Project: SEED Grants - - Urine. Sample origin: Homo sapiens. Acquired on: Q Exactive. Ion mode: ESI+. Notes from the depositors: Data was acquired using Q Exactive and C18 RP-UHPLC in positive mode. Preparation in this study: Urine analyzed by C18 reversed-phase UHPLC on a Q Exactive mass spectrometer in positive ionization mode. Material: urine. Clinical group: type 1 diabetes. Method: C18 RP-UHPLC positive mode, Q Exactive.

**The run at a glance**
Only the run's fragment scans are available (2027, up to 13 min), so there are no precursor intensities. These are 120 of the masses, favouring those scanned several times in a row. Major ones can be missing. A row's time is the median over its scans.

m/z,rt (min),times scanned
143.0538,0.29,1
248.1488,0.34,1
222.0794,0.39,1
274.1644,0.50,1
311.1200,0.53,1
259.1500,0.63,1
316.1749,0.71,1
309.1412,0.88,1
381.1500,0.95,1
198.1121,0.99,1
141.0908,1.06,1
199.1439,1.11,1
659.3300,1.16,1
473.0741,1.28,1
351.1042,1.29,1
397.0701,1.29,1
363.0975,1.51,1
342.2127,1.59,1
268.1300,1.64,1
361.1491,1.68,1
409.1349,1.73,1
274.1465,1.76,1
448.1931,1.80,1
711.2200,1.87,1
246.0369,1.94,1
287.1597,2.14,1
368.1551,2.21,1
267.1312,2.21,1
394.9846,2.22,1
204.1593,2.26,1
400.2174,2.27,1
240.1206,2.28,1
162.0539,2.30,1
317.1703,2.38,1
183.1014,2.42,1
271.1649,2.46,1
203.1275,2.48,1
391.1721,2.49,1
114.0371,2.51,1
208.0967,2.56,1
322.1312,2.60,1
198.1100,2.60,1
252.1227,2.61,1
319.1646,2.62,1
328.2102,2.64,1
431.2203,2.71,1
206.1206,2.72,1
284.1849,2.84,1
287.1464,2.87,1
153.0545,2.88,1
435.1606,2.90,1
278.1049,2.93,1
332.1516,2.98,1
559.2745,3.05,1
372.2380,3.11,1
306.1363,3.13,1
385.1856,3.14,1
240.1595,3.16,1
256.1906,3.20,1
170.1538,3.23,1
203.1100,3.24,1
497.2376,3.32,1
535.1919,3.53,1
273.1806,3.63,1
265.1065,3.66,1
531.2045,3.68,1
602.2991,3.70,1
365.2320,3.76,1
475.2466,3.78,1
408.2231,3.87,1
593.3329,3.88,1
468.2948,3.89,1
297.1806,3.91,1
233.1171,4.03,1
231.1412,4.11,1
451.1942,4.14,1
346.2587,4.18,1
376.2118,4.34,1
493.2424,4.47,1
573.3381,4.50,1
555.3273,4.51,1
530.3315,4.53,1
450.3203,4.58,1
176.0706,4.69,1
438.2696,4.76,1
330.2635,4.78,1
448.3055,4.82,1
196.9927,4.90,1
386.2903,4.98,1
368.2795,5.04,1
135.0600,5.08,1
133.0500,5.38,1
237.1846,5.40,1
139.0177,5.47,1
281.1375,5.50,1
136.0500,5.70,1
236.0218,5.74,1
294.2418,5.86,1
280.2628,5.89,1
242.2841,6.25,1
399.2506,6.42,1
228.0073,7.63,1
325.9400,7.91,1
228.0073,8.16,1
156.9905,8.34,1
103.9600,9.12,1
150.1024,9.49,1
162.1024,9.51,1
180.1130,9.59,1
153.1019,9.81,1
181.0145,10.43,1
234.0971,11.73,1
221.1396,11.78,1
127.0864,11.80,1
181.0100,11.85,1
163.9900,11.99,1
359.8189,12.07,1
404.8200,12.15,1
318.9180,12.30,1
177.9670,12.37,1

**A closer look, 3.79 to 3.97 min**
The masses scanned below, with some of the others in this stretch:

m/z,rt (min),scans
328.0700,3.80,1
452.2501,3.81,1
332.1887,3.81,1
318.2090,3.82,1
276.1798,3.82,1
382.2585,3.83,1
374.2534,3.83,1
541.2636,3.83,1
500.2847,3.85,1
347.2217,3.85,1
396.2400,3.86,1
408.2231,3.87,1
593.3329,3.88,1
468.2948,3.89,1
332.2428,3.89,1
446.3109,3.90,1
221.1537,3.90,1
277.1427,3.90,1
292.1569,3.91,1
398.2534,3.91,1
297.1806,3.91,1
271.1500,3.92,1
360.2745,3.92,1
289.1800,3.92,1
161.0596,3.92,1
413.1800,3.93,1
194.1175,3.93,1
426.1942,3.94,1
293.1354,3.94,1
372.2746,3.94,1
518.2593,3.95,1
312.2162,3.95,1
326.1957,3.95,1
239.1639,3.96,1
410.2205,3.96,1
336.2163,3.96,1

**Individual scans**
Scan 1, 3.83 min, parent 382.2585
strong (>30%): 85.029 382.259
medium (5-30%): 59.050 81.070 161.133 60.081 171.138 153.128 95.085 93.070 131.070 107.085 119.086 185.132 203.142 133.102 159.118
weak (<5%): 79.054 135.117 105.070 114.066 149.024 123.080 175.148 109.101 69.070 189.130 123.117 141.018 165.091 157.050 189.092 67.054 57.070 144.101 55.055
[M+H]+ of CAR 14:3;O, C21H35NO5 (rule-based lipid annotation). The places of the oxygens and of any double bond are not determined.
Fragment ions: 382.259 = C21H36NO5+ (precursor); 203.142 = C14H19O+; 185.132 = C14H17+; 175.148 = C13H19+; 171.138 = C10H19O2+; 161.133 = C12H17+; 159.118 = C12H15+; 153.128 = C10H17O+; 149.024 = C8H5O3+; 135.117 = C10H15+; 133.102 = C10H13+; 131.070 = C6H11O3+; 123.080 = C8H11O+; 119.086 = C9H11+; 109.101 = C8H13+; 107.085 = C8H11+; 105.070 = C8H9+; 95.085 = C7H11+; 93.070 = C7H9+; 85.029 = C4H5O2+; 81.070 = C6H9+; 79.054 = C6H7+; 60.081 = C3H10N+; 59.050 = C3H7O+

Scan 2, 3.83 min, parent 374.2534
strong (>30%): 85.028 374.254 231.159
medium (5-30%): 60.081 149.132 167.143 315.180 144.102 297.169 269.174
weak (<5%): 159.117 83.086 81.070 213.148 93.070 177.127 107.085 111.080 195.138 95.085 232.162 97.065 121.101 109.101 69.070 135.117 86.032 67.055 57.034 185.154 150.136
acylcarnitine; CAR 12:1;O2; C19H35NO6; [M+H]+.
Fragment ions: 374.254 = C19H36NO6+ (precursor); 315.180 = C16H27O6+ loss of C3H9N; 297.169 = C16H25O5+; 269.174 = C15H25O4+; 231.159 = C12H23O4+; 167.143 = C11H19O+; 149.132 = C11H17+; 144.102 = C7H14NO2+; 85.028 = C4H5O2+; 60.081 = C3H10N+

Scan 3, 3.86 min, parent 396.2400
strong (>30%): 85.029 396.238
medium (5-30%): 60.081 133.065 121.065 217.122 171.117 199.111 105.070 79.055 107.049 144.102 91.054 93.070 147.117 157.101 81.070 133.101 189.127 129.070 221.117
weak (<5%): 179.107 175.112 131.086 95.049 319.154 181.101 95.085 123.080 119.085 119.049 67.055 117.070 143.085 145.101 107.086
Tentatively the lipid CAR 14:4;O2 (C21H33NO6, [M+H]+).
Fragment ions: 396.238 = C21H34NO6+ (precursor); 319.154 = C18H23O5+; 221.117 = C13H17O3+; 217.122 = C14H17O2+; 199.111 = C14H15O+; 189.127 = C13H17O+; 181.101 = C14H13+; 179.107 = C11H15O2+; 175.112 = C12H15O+; 171.117 = C13H15+; 157.101 = C12H13+; 147.117 = C11H15+; 144.102 = C7H14NO2+; 133.101 = C10H13+; 133.065 = C9H9O+; 131.086 = C10H11+; 129.070 = C10H9+; 121.065 = C8H9O+; 107.049 = C7H7O+; 105.070 = C8H9+; 95.085 = C7H11+; 95.049 = C6H7O+; 93.070 = C7H9+; 91.054 = C7H7+; 85.029 = C4H5O2+; 81.070 = C6H9+; 79.055 = C6H7+; 60.081 = C3H10N+

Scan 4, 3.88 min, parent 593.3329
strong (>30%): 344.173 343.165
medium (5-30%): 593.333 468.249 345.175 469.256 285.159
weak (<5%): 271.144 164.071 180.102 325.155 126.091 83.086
Likely formula C33H44N4O6 ([M+H]+, ion C33H45N4O6+). Class: Tetrapyrroles and derivatives.
Ranked candidates for C33H44N4O6 [M+H]+: CCC1=C(C)C(Cc2[nH]c(C=C3N=C(CC4NC(=O)C(C)C4CC)C(C)=C3CCC(=O)O)c(CCC(=O)O)c2C)NC1=O (in silico), p=0.16; something else, p=0.84
Fragment ions: 593.333 = C33H45N4O6+ (precursor); 468.249 = C26H34N3O5+; 344.173 = C19H24N2O4+•; 343.165 = C19H23N2O4+; 285.159 = C17H21N2O2+

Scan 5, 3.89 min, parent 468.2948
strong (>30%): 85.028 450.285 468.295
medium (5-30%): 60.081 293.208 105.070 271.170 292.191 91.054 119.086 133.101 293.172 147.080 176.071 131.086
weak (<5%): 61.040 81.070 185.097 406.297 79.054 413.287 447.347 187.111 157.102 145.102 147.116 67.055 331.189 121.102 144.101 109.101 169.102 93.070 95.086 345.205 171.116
Likely formula C25H41NO7 ([M+H]+, ion C25H42NO7+). Class: Fatty Acyls.
Fragment ions: 468.295 = C25H42NO7+ (precursor); 450.285 = C25H40NO6+ loss of H2O; 292.191 = C17H26NO3+; 187.111 = C13H15O+; 176.071 = C10H10NO2+; 157.102 = C12H13+; 147.116 = C11H15+; 147.080 = C10H11O+; 145.102 = C11H13+; 144.101 = C7H14NO2+; 133.101 = C10H13+; 131.086 = C10H11+; 121.102 = C9H13+; 119.086 = C9H11+; 105.070 = C8H9+; 91.054 = C7H7+; 85.028 = C4H5O2+; 81.070 = C6H9+; 79.054 = C6H7+; 67.055 = C5H7+; 60.081 = C3H10N+

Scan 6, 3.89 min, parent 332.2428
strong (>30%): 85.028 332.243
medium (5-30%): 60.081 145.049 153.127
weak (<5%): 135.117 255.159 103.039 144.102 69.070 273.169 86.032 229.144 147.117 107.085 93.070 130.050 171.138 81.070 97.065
Fragments are those of a acylcarnitine. Mass fits CAR 10:0;O, C17H33NO5, as [M+H]+. Only the carbons, unsaturation and extra oxygens of the chain are known.
Fragment ions: 332.243 = C17H34NO5+ (precursor); 255.159 = C14H23O4+; 153.127 = C10H17O+; 145.049 = C6H9O4+; 135.117 = C10H15+; 103.039 = C4H7O3+; 85.028 = C4H5O2+; 60.081 = C3H10N+

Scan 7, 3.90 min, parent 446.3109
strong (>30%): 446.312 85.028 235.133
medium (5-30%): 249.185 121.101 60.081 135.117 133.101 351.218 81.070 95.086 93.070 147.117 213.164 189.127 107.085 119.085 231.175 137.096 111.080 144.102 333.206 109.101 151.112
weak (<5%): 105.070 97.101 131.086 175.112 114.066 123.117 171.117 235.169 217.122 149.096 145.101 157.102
Tentatively the lipid CAR 16:1;O3 (C23H43NO7, [M+H]+).
Fragment ions: 446.312 = C23H44NO7+ (precursor); 351.218 = C20H31O5+; 333.206 = C20H29O4+; 235.169 = C15H23O2+; 235.133 = C14H19O3+; 231.175 = C16H23O+; 217.122 = C14H17O2+; 213.164 = C16H21+; 189.127 = C13H17O+; 175.112 = C12H15O+; 171.117 = C13H15+; 157.102 = C12H13+; 151.112 = C10H15O+; 149.096 = C10H13O+; 147.117 = C11H15+; 145.101 = C11H13+; 144.102 = C7H14NO2+; 137.096 = C9H13O+; 135.117 = C10H15+; 133.101 = C10H13+; 131.086 = C10H11+; 123.117 = C9H15+; 121.101 = C9H13+; 119.085 = C9H11+; 111.080 = C7H11O+; 109.101 = C8H13+; 107.085 = C8H11+; 105.070 = C8H9+; 97.101 = C7H13+; 95.086 = C7H11+; 93.070 = C7H9+; 85.028 = C4H5O2+; 81.070 = C6H9+; 60.081 = C3H10N+

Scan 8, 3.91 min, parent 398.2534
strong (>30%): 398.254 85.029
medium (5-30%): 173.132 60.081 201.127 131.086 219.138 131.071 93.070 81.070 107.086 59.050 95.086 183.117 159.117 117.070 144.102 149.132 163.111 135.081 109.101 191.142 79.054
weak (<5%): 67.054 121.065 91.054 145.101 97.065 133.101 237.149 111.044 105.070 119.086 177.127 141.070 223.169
Lipid: CAR 14:3;O2 (C21H35NO6, [M+H]+). The places of the oxygens and of any double bond are not determined.
Fragment ions: 398.254 = C21H36NO6+ (precursor); 237.149 = C14H21O3+; 223.169 = C14H23O2+; 219.138 = C14H19O2+; 201.127 = C14H17O+; 191.142 = C13H19O+; 183.117 = C14H15+; 177.127 = C12H17O+; 173.132 = C13H17+; 163.111 = C11H15O+; 159.117 = C12H15+; 149.132 = C11H17+; 145.101 = C11H13+; 144.102 = C7H14NO2+; 141.070 = C11H9+; 135.081 = C9H11O+; 133.101 = C10H13+; 131.086 = C10H11+; 131.071 = C6H11O3+; 121.065 = C8H9O+; 119.086 = C9H11+; 117.070 = C9H9+; 111.044 = C6H7O2+; 109.101 = C8H13+; 107.086 = C8H11+; 105.070 = C8H9+; 97.065 = C6H9O+; 95.086 = C7H11+; 93.070 = C7H9+; 91.054 = C7H7+; 85.029 = C4H5O2+; 81.070 = C6H9+; 79.054 = C6H7+; 67.054 = C5H7+; 60.081 = C3H10N+; 59.050 = C3H7O+

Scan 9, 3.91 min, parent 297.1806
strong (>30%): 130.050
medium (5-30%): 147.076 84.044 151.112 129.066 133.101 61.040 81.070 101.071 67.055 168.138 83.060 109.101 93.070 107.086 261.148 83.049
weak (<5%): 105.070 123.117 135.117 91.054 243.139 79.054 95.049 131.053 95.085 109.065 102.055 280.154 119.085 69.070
Likely formula C15H24N2O4 ([M+H]+, ion C15H25N2O4+). Class: Carboxylic acids and derivatives.
Fragment ions: 168.138 = C10H18NO+; 151.112 = C10H15O+; 147.076 = C5H11N2O3+; 133.101 = C10H13+; 130.050 = C5H8NO3+; 129.066 = C5H9N2O2+; 109.101 = C8H13+; 107.086 = C8H11+; 105.070 = C8H9+; 101.071 = C4H9N2O+; 93.070 = C7H9+; 84.044 = C4H6NO+; 83.060 = C4H7N2+; 83.049 = C5H7O+; 81.070 = C6H9+; 67.055 = C5H7+

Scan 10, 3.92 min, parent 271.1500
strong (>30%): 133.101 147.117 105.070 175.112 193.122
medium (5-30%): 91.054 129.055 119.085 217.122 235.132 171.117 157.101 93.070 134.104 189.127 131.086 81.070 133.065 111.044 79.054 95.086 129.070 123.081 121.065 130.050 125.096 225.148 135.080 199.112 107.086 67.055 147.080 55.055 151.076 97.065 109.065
Low-mass fragments fit 171.117 C13H15+, 157.101 C12H13+, 147.117 C11H15+, 133.101 C10H13+, 131.086 C10H11+, 129.070 C10H9+, 119.085 C9H11+, 107.086 C8H11+, 105.070 C8H9+, 95.086 C7H11+, 93.070 C7H9+, 91.054 C7H7+, 81.070 C6H9+, 79.054 C6H7+, 67.055 C5H7+, 55.055 C4H7+. Often a marker: 91.054 (benzyl or tropylium); isomers are possible.

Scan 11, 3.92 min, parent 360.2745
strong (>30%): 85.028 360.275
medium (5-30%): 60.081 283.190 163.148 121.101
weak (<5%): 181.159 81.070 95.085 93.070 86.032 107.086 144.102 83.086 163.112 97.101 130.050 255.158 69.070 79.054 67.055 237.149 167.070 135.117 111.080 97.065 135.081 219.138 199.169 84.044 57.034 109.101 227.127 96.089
acylcarnitine; CAR 12:0;O; C19H37NO5; [M+H]+. Only the carbons, unsaturation and extra oxygens of the chain are known.
Fragment ions: 360.275 = C19H38NO5+ (precursor); 283.190 = C16H27O4+; 181.159 = C12H21O+; 163.148 = C12H19+; 121.101 = C9H13+; 85.028 = C4H5O2+; 60.081 = C3H10N+

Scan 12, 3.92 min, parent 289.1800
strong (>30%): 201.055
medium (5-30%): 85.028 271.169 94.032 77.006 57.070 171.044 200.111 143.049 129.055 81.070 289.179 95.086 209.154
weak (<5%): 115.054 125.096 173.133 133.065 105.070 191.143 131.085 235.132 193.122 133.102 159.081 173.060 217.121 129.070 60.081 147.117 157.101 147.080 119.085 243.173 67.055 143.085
Composition C18H25O3+; not identified further. Much of the strong signal is not assigned to this ion.

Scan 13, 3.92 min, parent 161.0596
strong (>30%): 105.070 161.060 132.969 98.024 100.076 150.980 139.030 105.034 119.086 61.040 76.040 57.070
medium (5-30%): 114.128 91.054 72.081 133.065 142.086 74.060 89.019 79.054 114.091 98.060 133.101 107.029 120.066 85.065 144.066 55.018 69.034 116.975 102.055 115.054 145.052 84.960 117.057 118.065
Best ion formula, uncertain: C10H9O2+. Much of the strong signal is not assigned to this ion.

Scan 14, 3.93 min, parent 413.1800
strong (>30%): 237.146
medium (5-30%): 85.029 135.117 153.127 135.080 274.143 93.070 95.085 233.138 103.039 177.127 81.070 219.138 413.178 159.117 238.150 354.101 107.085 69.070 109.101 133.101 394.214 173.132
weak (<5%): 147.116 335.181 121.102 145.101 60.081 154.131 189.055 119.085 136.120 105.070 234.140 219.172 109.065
Best ion formula, uncertain: C18H30NaO9+. This ion alone may not settle the call.
Fragment ions: 413.178 = C18H30NaO9+ (precursor); 335.181 = C17H28NaO5+ loss of CH2O4; 237.146 = C12H22NaO3+; 233.138 = C11H21O5+; 219.138 = C14H19O2+; 177.127 = C12H17O+; 173.132 = C13H17+; 159.117 = C12H15+; 153.127 = C10H17O+; 147.116 = C11H15+; 145.101 = C11H13+; 135.117 = C10H15+; 135.080 = C9H11O+; 133.101 = C10H13+; 121.102 = C9H13+; 109.101 = C8H13+; 107.085 = C8H11+; 103.039 = C4H7O3+; 95.085 = C7H11+; 93.070 = C7H9+; 85.029 = C4H5O2+; 81.070 = C6H9+; 69.070 = C5H9+

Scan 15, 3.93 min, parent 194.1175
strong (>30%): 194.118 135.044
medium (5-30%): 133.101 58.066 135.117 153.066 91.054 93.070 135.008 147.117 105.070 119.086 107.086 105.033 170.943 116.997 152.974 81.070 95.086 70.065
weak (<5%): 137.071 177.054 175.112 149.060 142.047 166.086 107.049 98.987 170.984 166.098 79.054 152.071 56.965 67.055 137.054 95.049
Composition C11H16NO2+; not identified further.
Fragment ions: 194.118 = C11H16NO2+ (precursor); 166.086 = C9H12NO2+ loss of C2H4; 152.071 = C8H10NO2+ loss of C3H6; 149.060 = C9H9O2+ loss of C2H7N; 135.117 = C10H15+ loss of CHNO2; 135.044 = C8H7O2+ loss of C3H9N; 133.101 = C10H13+ loss of CH3NO2; 119.086 = C9H11+ loss of C2H5NO2; 107.086 = C8H11+ loss of C3H5NO2; 107.049 = C7H7O+ loss of C4H9NO; 105.070 = C8H9+ loss of C3H7NO2; 105.033 = C7H5O+ loss of C4H11NO; 95.086 = C7H11+ loss of C4H5NO2; 93.070 = C7H9+; 91.054 = C7H7+; 81.070 = C6H9+; 79.054 = C6H7+; 70.065 = C4H8N+; 67.055 = C5H7+; 58.066 = C3H8N+

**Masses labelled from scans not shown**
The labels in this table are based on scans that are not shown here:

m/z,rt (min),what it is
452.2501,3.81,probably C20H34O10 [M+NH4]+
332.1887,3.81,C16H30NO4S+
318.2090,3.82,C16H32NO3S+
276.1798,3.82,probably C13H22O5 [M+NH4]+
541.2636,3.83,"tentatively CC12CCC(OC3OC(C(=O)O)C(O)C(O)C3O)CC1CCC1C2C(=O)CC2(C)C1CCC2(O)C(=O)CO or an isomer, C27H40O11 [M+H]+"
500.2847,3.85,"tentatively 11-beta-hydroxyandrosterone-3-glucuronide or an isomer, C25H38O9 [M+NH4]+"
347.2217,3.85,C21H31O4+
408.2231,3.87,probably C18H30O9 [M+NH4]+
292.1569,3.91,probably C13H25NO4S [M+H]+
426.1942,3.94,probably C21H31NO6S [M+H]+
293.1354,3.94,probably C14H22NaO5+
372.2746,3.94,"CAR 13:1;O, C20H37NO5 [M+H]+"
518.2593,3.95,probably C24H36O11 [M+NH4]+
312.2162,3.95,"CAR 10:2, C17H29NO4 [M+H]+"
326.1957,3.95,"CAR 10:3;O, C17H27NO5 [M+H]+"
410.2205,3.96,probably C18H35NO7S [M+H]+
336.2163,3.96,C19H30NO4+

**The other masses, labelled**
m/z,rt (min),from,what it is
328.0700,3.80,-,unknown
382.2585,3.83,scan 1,"CAR 14:3;O, C21H35NO5 [M+H]+"
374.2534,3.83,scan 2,"CAR 12:1;O2, C19H35NO6 [M+H]+"
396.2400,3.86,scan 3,"tentatively CAR 14:4;O2, C21H33NO6 [M+H]+"
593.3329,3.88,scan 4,probably C33H44N4O6 [M+H]+
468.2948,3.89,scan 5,probably C25H41NO7 [M+H]+
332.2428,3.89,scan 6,"CAR 10:0;O, C17H33NO5 [M+H]+"
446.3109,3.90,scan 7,"tentatively CAR 16:1;O3, C23H43NO7 [M+H]+"
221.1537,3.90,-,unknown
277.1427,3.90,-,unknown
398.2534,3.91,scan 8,"CAR 14:3;O2, C21H35NO6 [M+H]+"
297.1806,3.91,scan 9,probably C15H24N2O4 [M+H]+
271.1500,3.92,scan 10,unknown
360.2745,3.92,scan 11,"CAR 12:0;O, C19H37NO5 [M+H]+"
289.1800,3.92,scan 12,probably C18H25O3+ (the spectrum may be mixed)
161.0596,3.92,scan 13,tentatively C10H9O2+ (the spectrum may be mixed)
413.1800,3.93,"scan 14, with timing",probably [M+Na]+ of the molecule that gives 408.2231 (C18H30O9)
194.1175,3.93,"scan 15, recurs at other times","C11H16NO2+ (perhaps background, or a peak's tail)"
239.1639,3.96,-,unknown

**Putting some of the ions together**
- At 3.87 min, 2 masses probably come from one molecule, C18H30O9: 408.2231 [M+NH4]+ and 413.1800 [M+Na]+.